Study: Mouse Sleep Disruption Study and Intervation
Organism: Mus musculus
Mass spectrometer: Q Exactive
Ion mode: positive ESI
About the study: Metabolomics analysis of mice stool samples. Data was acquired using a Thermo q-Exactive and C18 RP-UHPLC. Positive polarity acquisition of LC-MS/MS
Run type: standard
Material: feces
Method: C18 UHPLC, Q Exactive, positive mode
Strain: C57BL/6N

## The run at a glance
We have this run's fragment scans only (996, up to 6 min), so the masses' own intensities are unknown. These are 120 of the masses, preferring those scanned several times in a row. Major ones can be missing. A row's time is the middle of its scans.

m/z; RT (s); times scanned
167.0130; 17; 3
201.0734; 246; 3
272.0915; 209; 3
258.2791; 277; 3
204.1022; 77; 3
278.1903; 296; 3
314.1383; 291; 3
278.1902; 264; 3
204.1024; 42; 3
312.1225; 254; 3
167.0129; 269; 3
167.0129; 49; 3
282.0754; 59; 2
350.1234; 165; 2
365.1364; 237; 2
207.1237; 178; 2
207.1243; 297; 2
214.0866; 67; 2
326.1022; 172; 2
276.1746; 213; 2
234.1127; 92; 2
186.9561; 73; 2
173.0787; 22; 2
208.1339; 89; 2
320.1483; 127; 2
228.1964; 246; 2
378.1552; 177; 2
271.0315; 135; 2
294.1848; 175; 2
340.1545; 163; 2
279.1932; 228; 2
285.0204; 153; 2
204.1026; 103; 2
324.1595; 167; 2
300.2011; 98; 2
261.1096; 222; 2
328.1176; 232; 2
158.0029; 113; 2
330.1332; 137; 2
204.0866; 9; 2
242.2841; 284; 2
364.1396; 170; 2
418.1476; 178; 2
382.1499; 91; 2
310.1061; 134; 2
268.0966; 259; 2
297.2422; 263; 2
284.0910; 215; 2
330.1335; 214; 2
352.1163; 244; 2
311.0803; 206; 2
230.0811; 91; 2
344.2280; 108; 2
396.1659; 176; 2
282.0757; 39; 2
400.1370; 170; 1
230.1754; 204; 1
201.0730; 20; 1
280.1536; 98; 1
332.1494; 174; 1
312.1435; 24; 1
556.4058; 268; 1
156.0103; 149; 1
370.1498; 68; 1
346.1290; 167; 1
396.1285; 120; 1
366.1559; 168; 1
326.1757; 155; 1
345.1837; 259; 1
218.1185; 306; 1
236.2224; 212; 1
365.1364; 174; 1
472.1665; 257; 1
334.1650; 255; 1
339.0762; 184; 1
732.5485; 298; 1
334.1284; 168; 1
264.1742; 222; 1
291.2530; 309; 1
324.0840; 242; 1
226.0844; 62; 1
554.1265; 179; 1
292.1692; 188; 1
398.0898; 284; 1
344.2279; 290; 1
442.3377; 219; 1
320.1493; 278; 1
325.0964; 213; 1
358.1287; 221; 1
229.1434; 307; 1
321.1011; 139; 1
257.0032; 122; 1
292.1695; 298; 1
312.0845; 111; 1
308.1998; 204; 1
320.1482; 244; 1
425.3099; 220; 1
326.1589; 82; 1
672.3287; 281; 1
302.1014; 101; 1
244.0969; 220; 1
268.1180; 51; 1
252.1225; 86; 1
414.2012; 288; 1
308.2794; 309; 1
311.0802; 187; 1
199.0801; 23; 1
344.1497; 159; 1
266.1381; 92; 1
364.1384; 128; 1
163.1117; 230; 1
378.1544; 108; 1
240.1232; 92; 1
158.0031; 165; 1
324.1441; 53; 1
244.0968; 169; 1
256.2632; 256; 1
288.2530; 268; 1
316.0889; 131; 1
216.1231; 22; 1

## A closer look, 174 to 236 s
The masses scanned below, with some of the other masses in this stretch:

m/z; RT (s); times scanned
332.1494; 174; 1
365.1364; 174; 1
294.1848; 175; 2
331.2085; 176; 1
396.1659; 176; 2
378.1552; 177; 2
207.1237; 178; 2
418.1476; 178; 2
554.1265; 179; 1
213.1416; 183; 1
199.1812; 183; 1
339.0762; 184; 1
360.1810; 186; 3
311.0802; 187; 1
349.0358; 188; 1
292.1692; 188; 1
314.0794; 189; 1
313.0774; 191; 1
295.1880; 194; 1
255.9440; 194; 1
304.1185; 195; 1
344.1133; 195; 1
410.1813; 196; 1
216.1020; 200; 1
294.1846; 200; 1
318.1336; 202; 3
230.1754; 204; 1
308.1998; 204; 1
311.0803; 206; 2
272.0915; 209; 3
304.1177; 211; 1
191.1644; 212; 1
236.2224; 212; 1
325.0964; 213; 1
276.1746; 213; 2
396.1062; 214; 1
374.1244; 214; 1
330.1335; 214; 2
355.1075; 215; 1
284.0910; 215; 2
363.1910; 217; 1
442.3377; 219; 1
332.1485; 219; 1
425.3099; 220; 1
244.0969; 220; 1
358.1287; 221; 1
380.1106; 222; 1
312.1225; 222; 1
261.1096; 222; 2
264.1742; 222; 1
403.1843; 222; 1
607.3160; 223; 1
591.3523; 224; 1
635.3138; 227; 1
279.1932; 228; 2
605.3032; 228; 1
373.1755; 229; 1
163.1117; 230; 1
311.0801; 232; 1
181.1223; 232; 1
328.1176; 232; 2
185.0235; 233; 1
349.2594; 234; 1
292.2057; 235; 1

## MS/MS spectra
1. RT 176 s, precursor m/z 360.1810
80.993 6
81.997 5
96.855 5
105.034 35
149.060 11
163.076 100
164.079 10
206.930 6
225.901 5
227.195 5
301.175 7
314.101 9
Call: Ion formula probably C20H26NO5+. This scan alone may not settle the call. (p = 0.70).
Fragment ions: 105.034 = C7H5O+; 149.060 = C9H9O2+; 163.076 = C10H11O2+

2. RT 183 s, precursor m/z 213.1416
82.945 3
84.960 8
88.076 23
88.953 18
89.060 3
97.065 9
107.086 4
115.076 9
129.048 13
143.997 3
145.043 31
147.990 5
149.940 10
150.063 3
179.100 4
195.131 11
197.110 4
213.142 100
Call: Mass differences fit H2O to 195.131. Small ions: 107.086 C8H11+. No formula scored well. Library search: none.

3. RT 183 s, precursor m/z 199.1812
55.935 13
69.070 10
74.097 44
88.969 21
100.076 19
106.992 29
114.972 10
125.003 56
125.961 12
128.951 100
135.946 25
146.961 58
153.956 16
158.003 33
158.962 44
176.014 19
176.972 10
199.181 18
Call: Ion formula probably C11H23N2O+. The call may need more than this one scan. Much of the strong signal is not assigned to this ion.

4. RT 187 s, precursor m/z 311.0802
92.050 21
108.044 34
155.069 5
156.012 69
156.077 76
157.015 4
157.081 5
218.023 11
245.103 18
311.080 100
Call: Level 2: Sulfadimethoxine | C12H14N4O4S | [M+H]+ | COc1cc(NS(=O)(=O)c2ccc(N)cc2)nc(OC)n1 Alternative with the same formula: Sulfadoxine (COc1ncnc(NS(=O)(=O)c2ccc(N)cc2)c1OC). Class: Benzenoids > Benzene and substituted derivatives.
Fragment ions: 92.050 = C6H6N+; 108.044 = C6H6NO+; 156.012 = C6H6NO2S+; 156.077 = C6H10N3O2+; 218.023 = C6H8N3O4S+ (loss of C6H7N); 245.103 = C12H13N4O2+ (loss of H2O2S); 311.080 = C12H15N4O4S+ (precursor)

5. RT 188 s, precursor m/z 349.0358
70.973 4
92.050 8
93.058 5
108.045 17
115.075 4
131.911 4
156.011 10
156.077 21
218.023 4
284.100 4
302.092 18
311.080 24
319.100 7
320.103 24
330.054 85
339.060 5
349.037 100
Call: Comes out with scan 4, and the two masses fit one molecule, C12H14N4O4S, as [M+H]+ there and [M+K]+ here. So this ion is probably C12H14KN4O4S+.

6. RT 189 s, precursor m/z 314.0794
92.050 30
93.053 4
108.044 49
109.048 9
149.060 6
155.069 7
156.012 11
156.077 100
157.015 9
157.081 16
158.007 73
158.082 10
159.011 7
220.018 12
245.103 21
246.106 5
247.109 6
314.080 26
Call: Small ions: 158.082 C7H12NO3+, 92.050 C6H6N+. Tentative formulas, best first: C12H16N3O5S+ 0.12. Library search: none.

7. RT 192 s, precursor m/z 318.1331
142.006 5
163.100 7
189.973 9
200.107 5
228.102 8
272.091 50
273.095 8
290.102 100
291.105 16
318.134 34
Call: Likely formula C17H19NO5 ([M+H]+, ion C17H20NO5+). (p = 0.88).
Fragment ions: 200.107 = C13H14NO+; 228.102 = C14H14NO2+ (loss of C3H6O3); 272.091 = C15H14NO4+ (loss of C2H6O); 290.102 = C15H16NO5+ (loss of C2H4); 318.134 = C17H20NO5+ (precursor)

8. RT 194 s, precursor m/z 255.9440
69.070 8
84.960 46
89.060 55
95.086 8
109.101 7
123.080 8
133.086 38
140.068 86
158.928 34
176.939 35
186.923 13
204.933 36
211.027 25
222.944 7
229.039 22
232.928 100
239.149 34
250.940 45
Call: Likely inorganic or metal-containing ion. This scan alone may not settle the call. (p = 0.78)

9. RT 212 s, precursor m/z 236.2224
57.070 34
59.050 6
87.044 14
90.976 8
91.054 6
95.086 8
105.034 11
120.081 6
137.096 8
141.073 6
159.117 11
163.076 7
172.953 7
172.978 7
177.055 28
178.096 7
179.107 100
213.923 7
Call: No formula scored well. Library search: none.

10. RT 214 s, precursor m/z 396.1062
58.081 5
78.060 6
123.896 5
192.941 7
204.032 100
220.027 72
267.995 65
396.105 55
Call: Ion formula probably C19H19NNaO7+. Another ion of the same compound would help confirm this. Much of the strong signal is not assigned to this ion.

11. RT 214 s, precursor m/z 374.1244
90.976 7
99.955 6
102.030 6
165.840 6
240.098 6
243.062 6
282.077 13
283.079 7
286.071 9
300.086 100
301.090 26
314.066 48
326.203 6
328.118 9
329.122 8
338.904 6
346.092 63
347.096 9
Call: Likely formula C19H19NO7 ([M+H]+, ion C19H20NO7+). (p = 0.76).
Fragment ions: 282.077 = C16H12NO4+ (loss of C3H8O3); 286.071 = C15H12NO5+ (loss of C4H8O2); 300.086 = C16H14NO5+ (loss of C3H6O2); 314.066 = C16H12NO6+ (loss of C3H8O); 328.118 = C18H18NO5+ (loss of CH2O2); 346.092 = C17H16NO7+ (loss of C2H4)

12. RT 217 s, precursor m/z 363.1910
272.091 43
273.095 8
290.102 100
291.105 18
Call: Tentative formulas, best first: C19H27N2O5+ 0.12. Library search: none.

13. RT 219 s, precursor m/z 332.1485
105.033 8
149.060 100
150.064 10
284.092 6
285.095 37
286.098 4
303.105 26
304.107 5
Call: Tentatively Diethylene glycol dibenzoate, O=C(OCCOCCOC(=O)c1ccccc1)c1ccccc1 (C18H18O5, [M+NH4]+). The call may need more than this one scan. (p = 0.63).
Candidates for C18H18O5 [M+NH4]+, with the chance of each: Diethylene glycol dibenzoate, O=C(OCCOCCOC(=O)c1ccccc1)c1ccccc1, p=63%; something else, p=37%
Fragment ions: 105.033 = C7H5O+; 149.060 = C9H9O2+; 284.092 = C16H14NO4+

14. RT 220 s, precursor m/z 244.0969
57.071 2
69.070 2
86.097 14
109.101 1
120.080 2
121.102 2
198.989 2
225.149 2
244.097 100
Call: Ion formula probably C9H19NNaO3S+. This scan alone may not settle the call. (p = 0.71).
Fragment ions: 57.071 = C4H9+; 69.070 = C5H9+; 86.097 = C5H12N+; 109.101 = C8H13+; 120.080 = C8H10N+; 121.102 = C9H13+; 244.097 = C9H19NNaO3S+ (precursor)

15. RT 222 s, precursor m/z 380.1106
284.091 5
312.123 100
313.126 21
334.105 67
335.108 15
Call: Likely formula C19H19NO6 ([M+Na]+, ion C19H19NNaO6+). Another ion of the same compound would help confirm this. (p = 0.82).
Fragment ions: 334.105 = C18H17NNaO4+ (loss of CH2O2)

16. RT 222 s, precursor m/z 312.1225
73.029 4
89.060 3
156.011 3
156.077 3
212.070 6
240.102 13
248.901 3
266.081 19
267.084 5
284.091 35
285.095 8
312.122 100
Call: Likely formula C18H17NO4 ([M+H]+, ion C18H18NO4+). (p = 0.90).
Fragment ions: 73.029 = C3H5O2+; 212.070 = C13H10NO2+; 240.102 = C15H14NO2+ (loss of C3H4O2); 266.081 = C16H12NO3+ (loss of C2H6O); 284.091 = C16H14NO4+ (loss of C2H4); 312.122 = C18H18NO4+ (precursor)

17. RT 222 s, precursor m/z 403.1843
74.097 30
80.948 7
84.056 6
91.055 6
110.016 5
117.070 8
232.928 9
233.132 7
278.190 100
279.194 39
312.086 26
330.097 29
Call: Small ions: 117.070 C9H9+, 91.055 C7H7+, 74.097 C4H12N+. Tentative formulas, best first: C21H27N2O6+ 0.09. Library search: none.

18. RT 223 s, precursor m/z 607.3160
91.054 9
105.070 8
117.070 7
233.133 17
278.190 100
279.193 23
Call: Ion formula probably C33H43N4O7+. (p = 0.75). Class: Tetrapyrroles and derivatives. This scan alone may not settle the call.
Fragment ions: 91.054 = C7H7+; 105.070 = C8H9+; 117.070 = C9H9+; 233.133 = C18H17+; 278.190 = C20H24N+

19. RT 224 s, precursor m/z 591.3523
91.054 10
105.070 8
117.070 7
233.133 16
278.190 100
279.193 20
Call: Small ions: 117.070 C9H9+, 105.070 C8H9+, 91.054 C7H7+. No formula scored well. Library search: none.

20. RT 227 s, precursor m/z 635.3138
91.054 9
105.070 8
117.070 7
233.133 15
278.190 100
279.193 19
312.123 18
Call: Small ions: 117.070 C9H9+, 105.070 C8H9+, 91.054 C7H7+. No formula scored well. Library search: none.

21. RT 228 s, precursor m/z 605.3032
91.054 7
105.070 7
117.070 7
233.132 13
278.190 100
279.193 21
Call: Small ions: 117.070 C9H9+, 105.070 C8H9+, 91.054 C7H7+. No formula scored well. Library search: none.

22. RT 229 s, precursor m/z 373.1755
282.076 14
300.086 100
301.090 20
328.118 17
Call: Ion formula probably C20H25N2O5+. Another ion of the same compound would help confirm this. (p = 0.55).
Fragment ions: 300.086 = C16H14NO5+ (loss of C4H11N); 328.118 = C18H18NO5+ (loss of C2H7N)

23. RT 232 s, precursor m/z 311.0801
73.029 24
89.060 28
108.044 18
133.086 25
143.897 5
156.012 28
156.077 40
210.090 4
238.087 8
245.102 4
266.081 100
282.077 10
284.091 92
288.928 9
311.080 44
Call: The ion is C12H15N4O4S+.

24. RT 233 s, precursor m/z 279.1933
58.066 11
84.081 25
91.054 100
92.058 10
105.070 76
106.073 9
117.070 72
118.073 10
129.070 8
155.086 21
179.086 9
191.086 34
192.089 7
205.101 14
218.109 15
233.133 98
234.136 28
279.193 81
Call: Small ions: 84.081 C5H10N+, 58.066 C3H8N+. Commonly read as 84.081 (lysine or pipecolate immonium), though other structures fit. No formula scored well. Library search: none.

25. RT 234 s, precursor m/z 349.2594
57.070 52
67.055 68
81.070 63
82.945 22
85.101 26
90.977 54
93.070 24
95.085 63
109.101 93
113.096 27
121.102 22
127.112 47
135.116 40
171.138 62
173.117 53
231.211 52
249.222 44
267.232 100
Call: Ion formula probably C18H37O6+. Another ion of the same compound would help confirm this. (p = 0.66).
Fragment ions: 57.070 = C4H9+; 67.055 = C5H7+; 81.070 = C6H9+; 85.101 = C6H13+; 93.070 = C7H9+; 95.085 = C7H11+; 109.101 = C8H13+; 113.096 = C7H13O+; 121.102 = C9H13+; 127.112 = C8H15O+; 135.116 = C10H15+; 171.138 = C10H19O2+; 173.117 = C9H17O3+; 231.211 = C17H27+; 249.222 = C17H29O+; 267.232 = C17H31O2+

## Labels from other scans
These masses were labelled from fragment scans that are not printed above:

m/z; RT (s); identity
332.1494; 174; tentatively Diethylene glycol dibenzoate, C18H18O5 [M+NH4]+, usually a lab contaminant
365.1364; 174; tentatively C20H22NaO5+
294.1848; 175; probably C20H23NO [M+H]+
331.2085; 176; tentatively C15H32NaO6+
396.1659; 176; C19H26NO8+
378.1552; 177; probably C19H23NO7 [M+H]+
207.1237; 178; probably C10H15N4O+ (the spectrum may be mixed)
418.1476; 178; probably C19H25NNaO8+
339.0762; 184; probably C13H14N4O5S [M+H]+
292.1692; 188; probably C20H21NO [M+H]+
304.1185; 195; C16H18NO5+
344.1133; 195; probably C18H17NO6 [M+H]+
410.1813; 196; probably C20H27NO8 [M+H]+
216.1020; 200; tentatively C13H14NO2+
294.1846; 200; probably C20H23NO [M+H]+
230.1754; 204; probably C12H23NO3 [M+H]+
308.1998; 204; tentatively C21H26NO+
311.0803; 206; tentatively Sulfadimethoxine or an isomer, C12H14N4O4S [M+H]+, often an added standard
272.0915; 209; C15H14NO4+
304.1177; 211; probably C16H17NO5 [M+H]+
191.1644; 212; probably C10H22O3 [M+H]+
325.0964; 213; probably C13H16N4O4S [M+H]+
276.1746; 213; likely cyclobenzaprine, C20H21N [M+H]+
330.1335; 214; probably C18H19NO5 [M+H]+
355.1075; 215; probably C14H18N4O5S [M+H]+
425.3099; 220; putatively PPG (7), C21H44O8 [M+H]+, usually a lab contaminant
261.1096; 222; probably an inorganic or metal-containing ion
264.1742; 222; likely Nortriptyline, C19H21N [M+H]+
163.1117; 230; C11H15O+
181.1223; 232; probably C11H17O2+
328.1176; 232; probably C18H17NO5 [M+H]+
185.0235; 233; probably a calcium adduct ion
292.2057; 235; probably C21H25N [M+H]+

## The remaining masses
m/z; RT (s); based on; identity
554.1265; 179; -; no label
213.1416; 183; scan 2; no label
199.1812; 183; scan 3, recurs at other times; tentatively C11H23N2O+ (the spectrum may be mixed) (perhaps background, or a peak's tail)
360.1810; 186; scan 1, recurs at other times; tentatively C20H26NO5+ (perhaps background, or a peak's tail)
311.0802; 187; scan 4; putatively Sulfadimethoxine or an isomer, C12H14N4O4S [M+H]+, often an added standard
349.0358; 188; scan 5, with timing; probably [M+K]+ of the molecule that gives 311.0802 (putatively Sulfadimethoxine or an isomer), often an added standard
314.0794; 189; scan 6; no label
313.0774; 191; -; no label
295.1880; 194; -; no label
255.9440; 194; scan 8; probably an inorganic or metal-containing ion
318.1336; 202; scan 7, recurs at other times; probably C17H19NO5 [M+H]+ (perhaps background, or a peak's tail)
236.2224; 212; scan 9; no label
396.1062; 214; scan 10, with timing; probably [M+Na]+ of the molecule that gives 374.1244 (C19H19NO7)
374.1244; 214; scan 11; probably C19H19NO7 [M+H]+
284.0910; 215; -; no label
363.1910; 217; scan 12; no label
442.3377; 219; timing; probably [M+NH4]+ of the molecule that gives 425.3099 (putatively PPG (7)), usually a lab contaminant
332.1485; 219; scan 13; tentatively Diethylene glycol dibenzoate, C18H18O5 [M+NH4]+, usually a lab contaminant
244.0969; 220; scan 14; tentatively C9H19NNaO3S+
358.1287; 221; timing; probably [M+H]+ of the molecule that gives 380.1106 (C19H19NO6)
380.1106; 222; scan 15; probably C19H19NO6 [M+Na]+
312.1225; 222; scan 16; probably C18H17NO4 [M+H]+
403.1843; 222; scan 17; no label
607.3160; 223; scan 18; tentatively C33H43N4O7+
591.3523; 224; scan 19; no label
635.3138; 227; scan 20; no label
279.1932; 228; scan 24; no label
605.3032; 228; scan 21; no label
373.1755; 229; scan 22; tentatively C20H25N2O5+
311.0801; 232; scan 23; probably C12H15N4O4S+
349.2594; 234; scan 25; tentatively C18H37O6+

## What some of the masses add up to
- At 187 s, 2 masses probably come from one molecule, putatively Sulfadimethoxine or an isomer (C12H14N4O4S), often an added standard: 311.0802 [M+H]+ and 349.0358 [M+K]+.
- At 214 s, 2 masses probably come from one molecule, C19H19NO7: 374.1244 [M+H]+ and 396.1062 [M+Na]+.
- At 220 s, 2 masses probably come from one molecule, putatively PPG (7) (C21H44O8), usually a lab contaminant: 425.3099 [M+H]+ and 442.3377 [M+NH4]+.
- At 222 s, 2 masses probably come from one molecule, C19H19NO6: 380.1106 [M+Na]+ and 358.1287 [M+H]+.